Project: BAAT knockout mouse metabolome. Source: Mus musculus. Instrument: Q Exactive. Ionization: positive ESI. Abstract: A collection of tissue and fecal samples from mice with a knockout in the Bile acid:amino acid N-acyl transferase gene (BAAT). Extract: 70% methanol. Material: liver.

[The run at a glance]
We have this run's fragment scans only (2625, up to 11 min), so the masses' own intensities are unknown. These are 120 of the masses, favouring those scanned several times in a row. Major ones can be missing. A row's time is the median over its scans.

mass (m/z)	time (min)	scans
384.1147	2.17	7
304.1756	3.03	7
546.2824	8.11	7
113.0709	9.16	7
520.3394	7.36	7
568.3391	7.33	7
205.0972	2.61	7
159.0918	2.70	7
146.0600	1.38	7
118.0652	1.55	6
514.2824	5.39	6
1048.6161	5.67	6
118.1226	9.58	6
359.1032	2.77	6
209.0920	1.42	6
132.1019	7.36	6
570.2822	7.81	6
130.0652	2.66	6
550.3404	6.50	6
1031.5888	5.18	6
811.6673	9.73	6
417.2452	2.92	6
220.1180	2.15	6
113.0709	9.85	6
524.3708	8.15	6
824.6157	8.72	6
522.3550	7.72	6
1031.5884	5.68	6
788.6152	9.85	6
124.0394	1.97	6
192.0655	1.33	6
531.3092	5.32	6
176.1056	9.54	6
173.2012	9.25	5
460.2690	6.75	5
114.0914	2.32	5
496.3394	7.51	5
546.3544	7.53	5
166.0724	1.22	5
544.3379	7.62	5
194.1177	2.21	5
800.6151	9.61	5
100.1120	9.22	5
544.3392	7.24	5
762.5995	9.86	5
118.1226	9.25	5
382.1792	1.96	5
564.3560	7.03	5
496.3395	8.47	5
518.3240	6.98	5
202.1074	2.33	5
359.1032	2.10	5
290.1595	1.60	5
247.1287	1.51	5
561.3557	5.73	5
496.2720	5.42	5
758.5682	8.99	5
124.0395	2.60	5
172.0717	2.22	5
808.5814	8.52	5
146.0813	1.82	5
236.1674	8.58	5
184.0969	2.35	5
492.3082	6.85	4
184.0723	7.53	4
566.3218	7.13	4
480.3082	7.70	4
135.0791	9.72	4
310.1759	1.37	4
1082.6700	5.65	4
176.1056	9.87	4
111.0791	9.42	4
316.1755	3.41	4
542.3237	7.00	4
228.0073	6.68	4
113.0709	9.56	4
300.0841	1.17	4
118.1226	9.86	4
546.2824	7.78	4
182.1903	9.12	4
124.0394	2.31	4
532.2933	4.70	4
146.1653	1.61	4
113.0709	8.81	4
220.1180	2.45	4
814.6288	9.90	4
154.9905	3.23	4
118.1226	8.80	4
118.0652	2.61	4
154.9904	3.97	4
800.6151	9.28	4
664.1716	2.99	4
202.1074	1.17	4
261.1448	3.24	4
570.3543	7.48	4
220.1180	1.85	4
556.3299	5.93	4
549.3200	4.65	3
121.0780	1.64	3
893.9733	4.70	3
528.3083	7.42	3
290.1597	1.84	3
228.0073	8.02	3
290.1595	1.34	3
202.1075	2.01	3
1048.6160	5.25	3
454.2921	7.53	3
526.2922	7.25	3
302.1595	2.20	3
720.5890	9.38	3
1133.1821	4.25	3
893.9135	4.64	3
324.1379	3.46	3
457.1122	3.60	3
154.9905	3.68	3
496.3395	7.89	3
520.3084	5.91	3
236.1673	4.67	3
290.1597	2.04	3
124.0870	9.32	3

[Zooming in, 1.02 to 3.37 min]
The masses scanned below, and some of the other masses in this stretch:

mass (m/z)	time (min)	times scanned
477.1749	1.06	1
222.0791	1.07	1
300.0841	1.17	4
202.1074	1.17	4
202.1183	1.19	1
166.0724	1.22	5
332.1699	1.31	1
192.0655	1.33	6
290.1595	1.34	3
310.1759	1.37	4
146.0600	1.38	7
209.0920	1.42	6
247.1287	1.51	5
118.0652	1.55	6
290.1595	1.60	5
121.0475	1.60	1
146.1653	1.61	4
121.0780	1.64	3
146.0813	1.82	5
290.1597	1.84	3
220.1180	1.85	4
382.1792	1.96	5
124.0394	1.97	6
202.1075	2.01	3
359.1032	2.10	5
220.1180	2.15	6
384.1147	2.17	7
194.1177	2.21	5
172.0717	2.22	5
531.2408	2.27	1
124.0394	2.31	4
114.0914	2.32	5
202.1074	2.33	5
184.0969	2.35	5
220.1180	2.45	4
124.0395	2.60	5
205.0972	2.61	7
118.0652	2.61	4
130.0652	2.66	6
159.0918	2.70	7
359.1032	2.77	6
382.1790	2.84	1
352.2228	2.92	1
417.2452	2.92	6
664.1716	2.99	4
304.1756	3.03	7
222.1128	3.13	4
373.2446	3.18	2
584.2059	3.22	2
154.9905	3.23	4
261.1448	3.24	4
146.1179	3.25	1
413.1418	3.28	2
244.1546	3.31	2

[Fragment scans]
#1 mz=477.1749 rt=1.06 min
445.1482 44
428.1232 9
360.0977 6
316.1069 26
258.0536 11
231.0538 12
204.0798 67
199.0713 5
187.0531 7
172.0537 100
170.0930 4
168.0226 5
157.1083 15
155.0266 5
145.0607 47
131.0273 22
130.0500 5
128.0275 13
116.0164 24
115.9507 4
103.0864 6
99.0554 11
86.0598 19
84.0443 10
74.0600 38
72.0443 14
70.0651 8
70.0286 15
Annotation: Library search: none. No formula scored well. Neutral losses: CH4O to 445.1482. By mass alone: 157.1083 C6H13N4O+, 145.0607 C5H9N2O3+, 130.0500 C5H8NO3+, 103.0864 C4H11N2O+, 99.0554 C4H7N2O+, 86.0598 C4H8NO+, 84.0443 C4H6NO+, 74.0600 C3H8NO+, 72.0443 C3H6NO+, 70.0651 C4H8N+, 70.0286 C3H4NO+.

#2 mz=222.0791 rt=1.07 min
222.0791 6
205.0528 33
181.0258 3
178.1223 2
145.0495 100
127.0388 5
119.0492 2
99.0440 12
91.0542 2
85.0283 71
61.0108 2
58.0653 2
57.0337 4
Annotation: Composition C8H16NO4S+; not identified further. Confidence 0.97.
Assigned peaks:
- 222.0791: C8H16NO4S+ precursor
- 205.0528: C8H13O4S+
- 145.0495: C6H9O4+
- 127.0388: C6H7O3+
- 99.0440: C5H7O2+
- 85.0283: C4H5O2+

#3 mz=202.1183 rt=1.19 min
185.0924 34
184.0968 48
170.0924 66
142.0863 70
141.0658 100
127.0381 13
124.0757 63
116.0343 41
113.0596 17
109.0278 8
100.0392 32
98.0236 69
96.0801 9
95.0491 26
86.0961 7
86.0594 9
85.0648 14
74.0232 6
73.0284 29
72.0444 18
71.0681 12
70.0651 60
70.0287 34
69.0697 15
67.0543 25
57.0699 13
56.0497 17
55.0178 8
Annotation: Best ion formula, uncertain: C8H16N3O3+. Confidence 0.54.
Assigned peaks:
- 185.0924: C8H13N2O3+
- 170.0924: C7H12N3O2+
- 142.0863: C7H12NO2+
- 141.0658: C6H9N2O2+
- 127.0381: C6H7O3+
- 124.0757: C7H10NO+
- 116.0343: C4H6NO3+
- 113.0596: C6H9O2+
- 109.0278: C6H5O2+
- 100.0392: C4H6NO2+
- 98.0236: C4H4NO2+
- 96.0801: C6H10N+
- 95.0491: C6H7O+
- 86.0961: C5H12N+
- 86.0594: C4H8NO+
- 85.0648: C5H9O+
- 74.0232: C2H4NO2+
- 73.0284: C3H5O2+
- 72.0444: C3H6NO+
- 70.0651: C4H8N+
- 70.0287: C3H4NO+
- 69.0697: C5H9+
- 67.0543: C5H7+
- 57.0699: C4H9+
- 56.0497: C3H6N+
- 55.0178: C3H3O+

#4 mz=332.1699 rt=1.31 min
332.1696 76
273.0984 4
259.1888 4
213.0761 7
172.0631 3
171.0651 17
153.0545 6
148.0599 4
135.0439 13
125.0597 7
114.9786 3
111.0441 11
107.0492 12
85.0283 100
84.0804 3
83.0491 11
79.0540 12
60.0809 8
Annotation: Composition C15H26NO7+; not identified further. Confidence 0.98.
Assigned peaks:
- 332.1696: C15H26NO7+ precursor
- 213.0761: C10H13O5+
- 171.0651: C8H11O4+
- 153.0545: C8H9O3+
- 135.0439: C8H7O2+
- 125.0597: C7H9O2+
- 111.0441: C6H7O2+
- 107.0492: C7H7O+
- 85.0283: C4H5O2+
- 83.0491: C5H7O+
- 79.0540: C6H7+
- 60.0809: C3H10N+

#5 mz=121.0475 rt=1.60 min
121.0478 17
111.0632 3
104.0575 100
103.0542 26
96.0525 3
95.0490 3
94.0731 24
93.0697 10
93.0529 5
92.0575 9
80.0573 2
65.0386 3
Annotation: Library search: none. No formula scored well.

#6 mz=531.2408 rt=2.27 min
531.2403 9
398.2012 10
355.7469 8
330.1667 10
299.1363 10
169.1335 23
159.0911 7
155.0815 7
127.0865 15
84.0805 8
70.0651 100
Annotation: Likely formula C21H34N6O10 ([M+H]+, ion C21H35N6O10+). Confidence 0.96. Class: Polypeptides.
Assigned peaks:
- 531.2403: C21H35N6O10+ precursor
- 398.2012: C16H32NO10+
- 330.1667: C14H24N3O6+
- 169.1335: C9H17N2O+
- 159.0911: C10H11N2+
- 155.0815: C7H11N2O2+
- 127.0865: C6H11N2O+
- 84.0805: C5H10N+
- 70.0651: C4H8N+

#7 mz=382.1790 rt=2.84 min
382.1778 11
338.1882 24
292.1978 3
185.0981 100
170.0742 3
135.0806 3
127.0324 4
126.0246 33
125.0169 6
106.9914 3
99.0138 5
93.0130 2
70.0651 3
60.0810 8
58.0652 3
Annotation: Reads as metal adduct ion. Confidence 0.53.

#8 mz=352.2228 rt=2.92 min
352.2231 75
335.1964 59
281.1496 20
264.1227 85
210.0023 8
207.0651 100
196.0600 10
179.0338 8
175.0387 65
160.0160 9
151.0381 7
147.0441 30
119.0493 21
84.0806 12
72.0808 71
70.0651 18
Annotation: Likely formula C18H29N3O4 ([M+H]+, ion C18H30N3O4+). Confidence 0.96.
Assigned peaks:
- 352.2231: C18H30N3O4+ precursor
- 335.1964: C18H27N2O4+
- 281.1496: C14H21N2O4+
- 264.1227: C14H18NO4+
- 207.0651: C11H11O4+
- 196.0600: C9H10NO4+
- 179.0338: C9H7O4+
- 175.0387: C10H7O3+
- 151.0381: C8H7O3+
- 147.0441: C9H7O2+
- 119.0493: C8H7O+
- 84.0806: C5H10N+
- 72.0808: C4H10N+
- 70.0651: C4H8N+
Candidates for C18H29N3O4 [M+H]+, with the chance of each:
- COc1cc(C=CC(=O)NCCCCNCCCN)cc(OC)c1O: 0.19
- COc1cc(C=CC(=O)NCCCNCCCCN)cc(OC)c1O (in silico): 0.14
- not listed: 0.67

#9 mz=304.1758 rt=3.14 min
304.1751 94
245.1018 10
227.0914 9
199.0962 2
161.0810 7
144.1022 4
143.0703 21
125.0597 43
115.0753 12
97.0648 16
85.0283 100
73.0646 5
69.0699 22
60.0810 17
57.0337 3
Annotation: acylcarnitine; CAR 7:1;O2; C14H25NO6; [M+H]+.
Assigned peaks:
- 304.1751: C14H26NO6+ precursor
- 245.1018: C11H17O6+
- 227.0914: C11H15O5+
- 161.0810: C7H13O4+
- 144.1022: C7H14NO2+
- 143.0703: C7H11O3+
- 125.0597: C7H9O2+
- 115.0753: C6H11O2+
- 97.0648: C6H9O+
- 85.0283: C4H5O2+
- 73.0646: C4H9O+
- 69.0699: C5H9+
- 60.0810: C3H10N+

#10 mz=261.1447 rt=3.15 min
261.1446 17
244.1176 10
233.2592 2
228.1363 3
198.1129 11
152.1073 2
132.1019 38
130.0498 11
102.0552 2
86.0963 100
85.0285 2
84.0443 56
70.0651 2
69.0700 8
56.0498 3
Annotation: Neutral formula C11H20N2O5 ([M+H]+); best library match gamma-Glutamylleucine, SMILES CC(C)CC(N=C(O)CCC(N)C(=O)O)C(=O)O. Regioisomers cannot be ruled out by MS2. Belongs to Organic acids and derivatives > Carboxylic acids and derivatives.
Assigned peaks:
- 261.1446: C11H21N2O5+ precursor
- 244.1176: C11H18NO5+
- 198.1129: C10H16NO3+
- 152.1073: C9H14NO+
- 132.1019: C6H14NO2+
- 130.0498: C5H8NO3+
- 102.0552: C4H8NO2+
- 86.0963: C5H12N+
- 84.0443: C4H6NO+
- 56.0498: C3H6N+

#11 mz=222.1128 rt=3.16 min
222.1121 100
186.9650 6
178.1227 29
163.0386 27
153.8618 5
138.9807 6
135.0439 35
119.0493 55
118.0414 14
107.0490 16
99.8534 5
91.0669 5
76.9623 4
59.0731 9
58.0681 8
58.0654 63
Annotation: Composition C12H16NO3+; not identified further. Confidence 1.00.
Assigned peaks:
- 222.1121: C12H16NO3+ precursor
- 178.1227: C11H16NO+
- 163.0386: C9H7O3+
- 135.0439: C8H7O2+
- 119.0493: C8H7O+
- 118.0414: C8H6O+•
- 107.0490: C7H7O+
- 58.0654: C3H8N+

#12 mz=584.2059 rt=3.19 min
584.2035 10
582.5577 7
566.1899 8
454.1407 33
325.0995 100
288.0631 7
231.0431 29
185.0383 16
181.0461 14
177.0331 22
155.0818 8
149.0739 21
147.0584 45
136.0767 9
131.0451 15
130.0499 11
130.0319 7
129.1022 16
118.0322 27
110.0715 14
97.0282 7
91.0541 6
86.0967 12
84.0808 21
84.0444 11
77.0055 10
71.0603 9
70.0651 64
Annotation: Likely formula C21H37N5O10S2 ([M+H]+, ion C21H38N5O10S2+). Confidence 0.93.
Assigned peaks:
- 584.2035: C21H38N5O10S2+ precursor
- 288.0631: C14H14N3S2+
- 155.0818: C7H11N2O2+
- 149.0739: C5H13N2OS+
- 147.0584: C5H11N2OS+
- 131.0451: C4H7N2O3+
- 130.0499: C5H8NO3+
- 130.0319: C5H8NOS+
- 129.1022: C6H13N2O+
- 118.0322: C4H8NOS+
- 110.0715: C5H8N3+
- 97.0282: C5H5O2+
- 91.0541: C7H7+
- 86.0967: C5H12N+
- 84.0808: C5H10N+
- 84.0444: C4H6NO+
- 77.0055: C2H5OS+
- 71.0603: C3H7N2+
- 70.0651: C4H8N+
Candidates for C21H37N5O10S2 [M+H]+, with the chance of each:
- CC(C)(CO)C(O)C(=O)NCCC(=O)NCCSSCC(NC(=O)CCC(N)C(=O)O)C(=O)NCC(=O)O (in silico): 0.23
- not listed: 0.77

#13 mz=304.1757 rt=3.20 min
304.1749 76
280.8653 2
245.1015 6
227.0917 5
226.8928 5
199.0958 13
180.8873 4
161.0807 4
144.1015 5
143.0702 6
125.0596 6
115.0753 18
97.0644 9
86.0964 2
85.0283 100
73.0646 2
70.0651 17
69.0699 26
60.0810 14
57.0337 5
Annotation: Level 3: CAR 7:1;O2 | C14H25NO6 | [M+H]+.
Assigned peaks:
- 304.1749: C14H26NO6+ precursor
- 245.1015: C11H17O6+
- 227.0917: C11H15O5+
- 199.0958: C10H15O4+
- 144.1015: C7H14NO2+
- 143.0702: C7H11O3+
- 125.0596: C7H9O2+
- 115.0753: C6H11O2+
- 97.0644: C6H9O+
- 85.0283: C4H5O2+
- 70.0651: C4H8N+
- 69.0699: C5H9+
- 60.0810: C3H10N+
- 57.0337: C3H5O+

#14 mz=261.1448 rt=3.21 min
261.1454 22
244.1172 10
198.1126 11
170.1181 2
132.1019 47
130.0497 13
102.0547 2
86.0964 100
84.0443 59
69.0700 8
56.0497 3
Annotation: [M+H]+, C11H20N2O5, OC(CCC(N)C(=O)O)=NC(CC(C)C)C(=O)O, gamma-Glutamylleucine [level 2] A positional isomer or stereoisomer could give the same spectrum. (Organic acids and derivatives / Carboxylic acids and derivatives).
Assigned peaks:
- 261.1454: C11H21N2O5+ precursor
- 244.1172: C11H18NO5+
- 198.1126: C10H16NO3+
- 170.1181: C9H16NO2+
- 132.1019: C6H14NO2+
- 130.0497: C5H8NO3+
- 102.0547: C4H8NO2+
- 86.0964: C5H12N+
- 84.0443: C4H6NO+
- 56.0497: C3H6N+

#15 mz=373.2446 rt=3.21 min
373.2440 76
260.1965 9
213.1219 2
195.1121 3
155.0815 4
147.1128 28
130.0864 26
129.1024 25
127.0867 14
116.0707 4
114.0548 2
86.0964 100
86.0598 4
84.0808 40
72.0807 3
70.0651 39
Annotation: Likely formula C17H32N4O5 ([M+H]+, ion C17H33N4O5+). Confidence 0.96. Class: Polypeptides.
Assigned peaks:
- 373.2440: C17H33N4O5+ precursor
- 260.1965: C12H26N3O3+
- 147.1128: C6H15N2O2+
- 130.0864: C6H12NO2+
- 129.1024: C6H13N2O+
- 127.0867: C6H11N2O+
- 86.0964: C5H12N+
- 84.0808: C5H10N+
- 70.0651: C4H8N+

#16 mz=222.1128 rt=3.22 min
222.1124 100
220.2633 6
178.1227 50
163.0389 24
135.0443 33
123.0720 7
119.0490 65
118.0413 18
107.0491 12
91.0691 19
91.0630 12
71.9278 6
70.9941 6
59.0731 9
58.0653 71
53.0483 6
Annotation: Composition C12H16NO3+; not identified further. Confidence 1.00.
Assigned peaks:
- 222.1124: C12H16NO3+ precursor
- 178.1227: C11H16NO+
- 163.0389: C9H7O3+
- 135.0443: C8H7O2+
- 119.0490: C8H7O+
- 118.0413: C8H6O+•
- 107.0491: C7H7O+
- 58.0653: C3H8N+

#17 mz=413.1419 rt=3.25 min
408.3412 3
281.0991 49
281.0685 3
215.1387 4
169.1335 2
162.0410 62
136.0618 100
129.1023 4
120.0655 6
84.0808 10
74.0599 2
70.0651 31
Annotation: Formula C15H20N6O8, ion [M+H]+. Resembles N6-Threonylcarbamoyladenosine (CC(O)C(NC(=O)Nc1ncnc2c1ncn2C1OC(CO)C(O)C1O)C(=O)O) but not peak for peak; possibly an isomer. Compound class: Purine nucleosides.
Assigned peaks:
- 281.0991: C10H13N6O4+
- 162.0410: C6H4N5O+
- 136.0618: C5H6N5+
- 120.0655: C4H10NO3+
- 74.0599: C3H8NO+

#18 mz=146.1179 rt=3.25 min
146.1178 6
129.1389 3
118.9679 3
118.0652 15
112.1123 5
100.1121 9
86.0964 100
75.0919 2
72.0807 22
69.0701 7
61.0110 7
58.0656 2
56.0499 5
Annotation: Composition C7H16NO2+; not identified further. Confidence 1.00. Class: Carboxylic acids and derivatives.
Assigned peaks:
- 146.1178: C7H16NO2+ precursor
- 100.1121: C6H14N+
- 86.0964: C5H12N+
- 72.0807: C4H10N+
- 69.0701: C5H9+
- 56.0499: C3H6N+

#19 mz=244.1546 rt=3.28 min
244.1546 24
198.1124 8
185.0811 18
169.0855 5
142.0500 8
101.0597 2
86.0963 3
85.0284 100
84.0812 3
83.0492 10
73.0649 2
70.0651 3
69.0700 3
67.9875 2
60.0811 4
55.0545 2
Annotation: [M]+ of CAR 5:1, C12H22NO4; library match, given at the level the spectrum supports. Belongs to acylcarnitine.
Assigned peaks:
- 244.1546: C12H22NO4+ precursor
- 185.0811: C9H13O4+
- 101.0597: C5H9O2+
- 85.0284: C4H5O2+
- 83.0492: C5H7O+
- 60.0811: C3H10N+
- 55.0545: C4H7+

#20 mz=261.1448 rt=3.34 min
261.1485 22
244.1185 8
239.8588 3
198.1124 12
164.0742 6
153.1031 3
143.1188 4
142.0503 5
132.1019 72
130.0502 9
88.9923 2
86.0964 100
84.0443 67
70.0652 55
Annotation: Putatively gamma-Glutamylleucine (C11H20N2O5, [M+H]+): CC(C)CC(N=C(O)CCC(N)C(=O)O)C(=O)O A positional isomer or stereoisomer could give the same spectrum. Belongs to Organic acids and derivatives > Carboxylic acids and derivatives.
Assigned peaks:
- 244.1185: C11H18NO5+
- 198.1124: C10H16NO3+
- 142.0503: C6H8NO3+
- 132.1019: C6H14NO2+
- 130.0502: C5H8NO3+
- 86.0964: C5H12N+
- 84.0443: C4H6NO+

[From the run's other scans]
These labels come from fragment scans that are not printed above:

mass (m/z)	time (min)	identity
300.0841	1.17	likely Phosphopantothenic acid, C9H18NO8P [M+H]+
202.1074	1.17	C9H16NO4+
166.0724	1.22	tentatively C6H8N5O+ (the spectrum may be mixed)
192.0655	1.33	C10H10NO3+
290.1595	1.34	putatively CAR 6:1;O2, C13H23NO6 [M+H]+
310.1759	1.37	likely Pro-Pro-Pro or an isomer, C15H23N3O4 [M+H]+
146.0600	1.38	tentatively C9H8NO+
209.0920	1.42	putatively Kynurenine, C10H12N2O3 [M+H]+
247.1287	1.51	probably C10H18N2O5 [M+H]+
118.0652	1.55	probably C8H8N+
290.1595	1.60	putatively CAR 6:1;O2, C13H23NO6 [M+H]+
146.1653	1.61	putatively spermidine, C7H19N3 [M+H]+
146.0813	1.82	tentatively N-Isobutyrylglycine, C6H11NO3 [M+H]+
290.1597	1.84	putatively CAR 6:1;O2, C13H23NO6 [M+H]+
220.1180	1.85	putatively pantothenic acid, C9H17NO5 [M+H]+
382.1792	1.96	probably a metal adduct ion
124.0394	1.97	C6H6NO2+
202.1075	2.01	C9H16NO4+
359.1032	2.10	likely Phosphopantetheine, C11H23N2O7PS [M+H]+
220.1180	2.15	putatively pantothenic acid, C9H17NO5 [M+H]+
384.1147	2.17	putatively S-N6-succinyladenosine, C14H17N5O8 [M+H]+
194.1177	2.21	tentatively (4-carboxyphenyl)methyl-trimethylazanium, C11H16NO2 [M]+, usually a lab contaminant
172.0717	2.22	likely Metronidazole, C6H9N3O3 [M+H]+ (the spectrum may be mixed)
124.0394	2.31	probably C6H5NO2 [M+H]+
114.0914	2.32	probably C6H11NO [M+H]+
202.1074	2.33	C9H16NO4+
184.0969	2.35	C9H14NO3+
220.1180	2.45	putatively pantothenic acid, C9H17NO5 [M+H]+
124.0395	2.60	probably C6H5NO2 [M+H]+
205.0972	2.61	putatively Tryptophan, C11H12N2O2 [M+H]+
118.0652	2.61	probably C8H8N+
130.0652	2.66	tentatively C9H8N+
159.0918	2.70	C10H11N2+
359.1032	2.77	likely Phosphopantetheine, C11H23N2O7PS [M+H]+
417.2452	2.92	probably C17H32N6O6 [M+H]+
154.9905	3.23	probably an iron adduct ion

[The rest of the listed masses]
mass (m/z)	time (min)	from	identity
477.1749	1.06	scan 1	unlabelled
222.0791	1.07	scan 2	C8H16NO4S+
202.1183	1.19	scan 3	tentatively C8H16N3O3+
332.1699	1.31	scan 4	C15H26NO7+
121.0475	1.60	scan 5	unlabelled
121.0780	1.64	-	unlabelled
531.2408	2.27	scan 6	probably C21H34N6O10 [M+H]+
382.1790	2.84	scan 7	probably a metal adduct ion
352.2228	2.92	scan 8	probably C18H29N3O4 [M+H]+
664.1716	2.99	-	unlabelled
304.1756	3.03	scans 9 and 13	CAR 7:1;O2, C14H25NO6 [M+H]+
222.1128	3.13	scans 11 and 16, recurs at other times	C12H16NO3+ (perhaps background, or a peak's tail)
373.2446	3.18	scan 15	probably C17H32N4O5 [M+H]+
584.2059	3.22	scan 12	probably C21H37N5O10S2 [M+H]+
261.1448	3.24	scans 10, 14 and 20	putatively gamma-Glutamylleucine or an isomer, C11H20N2O5 [M+H]+
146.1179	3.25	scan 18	C7H16NO2+
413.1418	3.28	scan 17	tentatively N6-Threonylcarbamoyladenosine or an isomer, C15H20N6O8 [M+H]+
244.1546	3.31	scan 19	putatively CAR 5:1, C12H22NO4 [M]+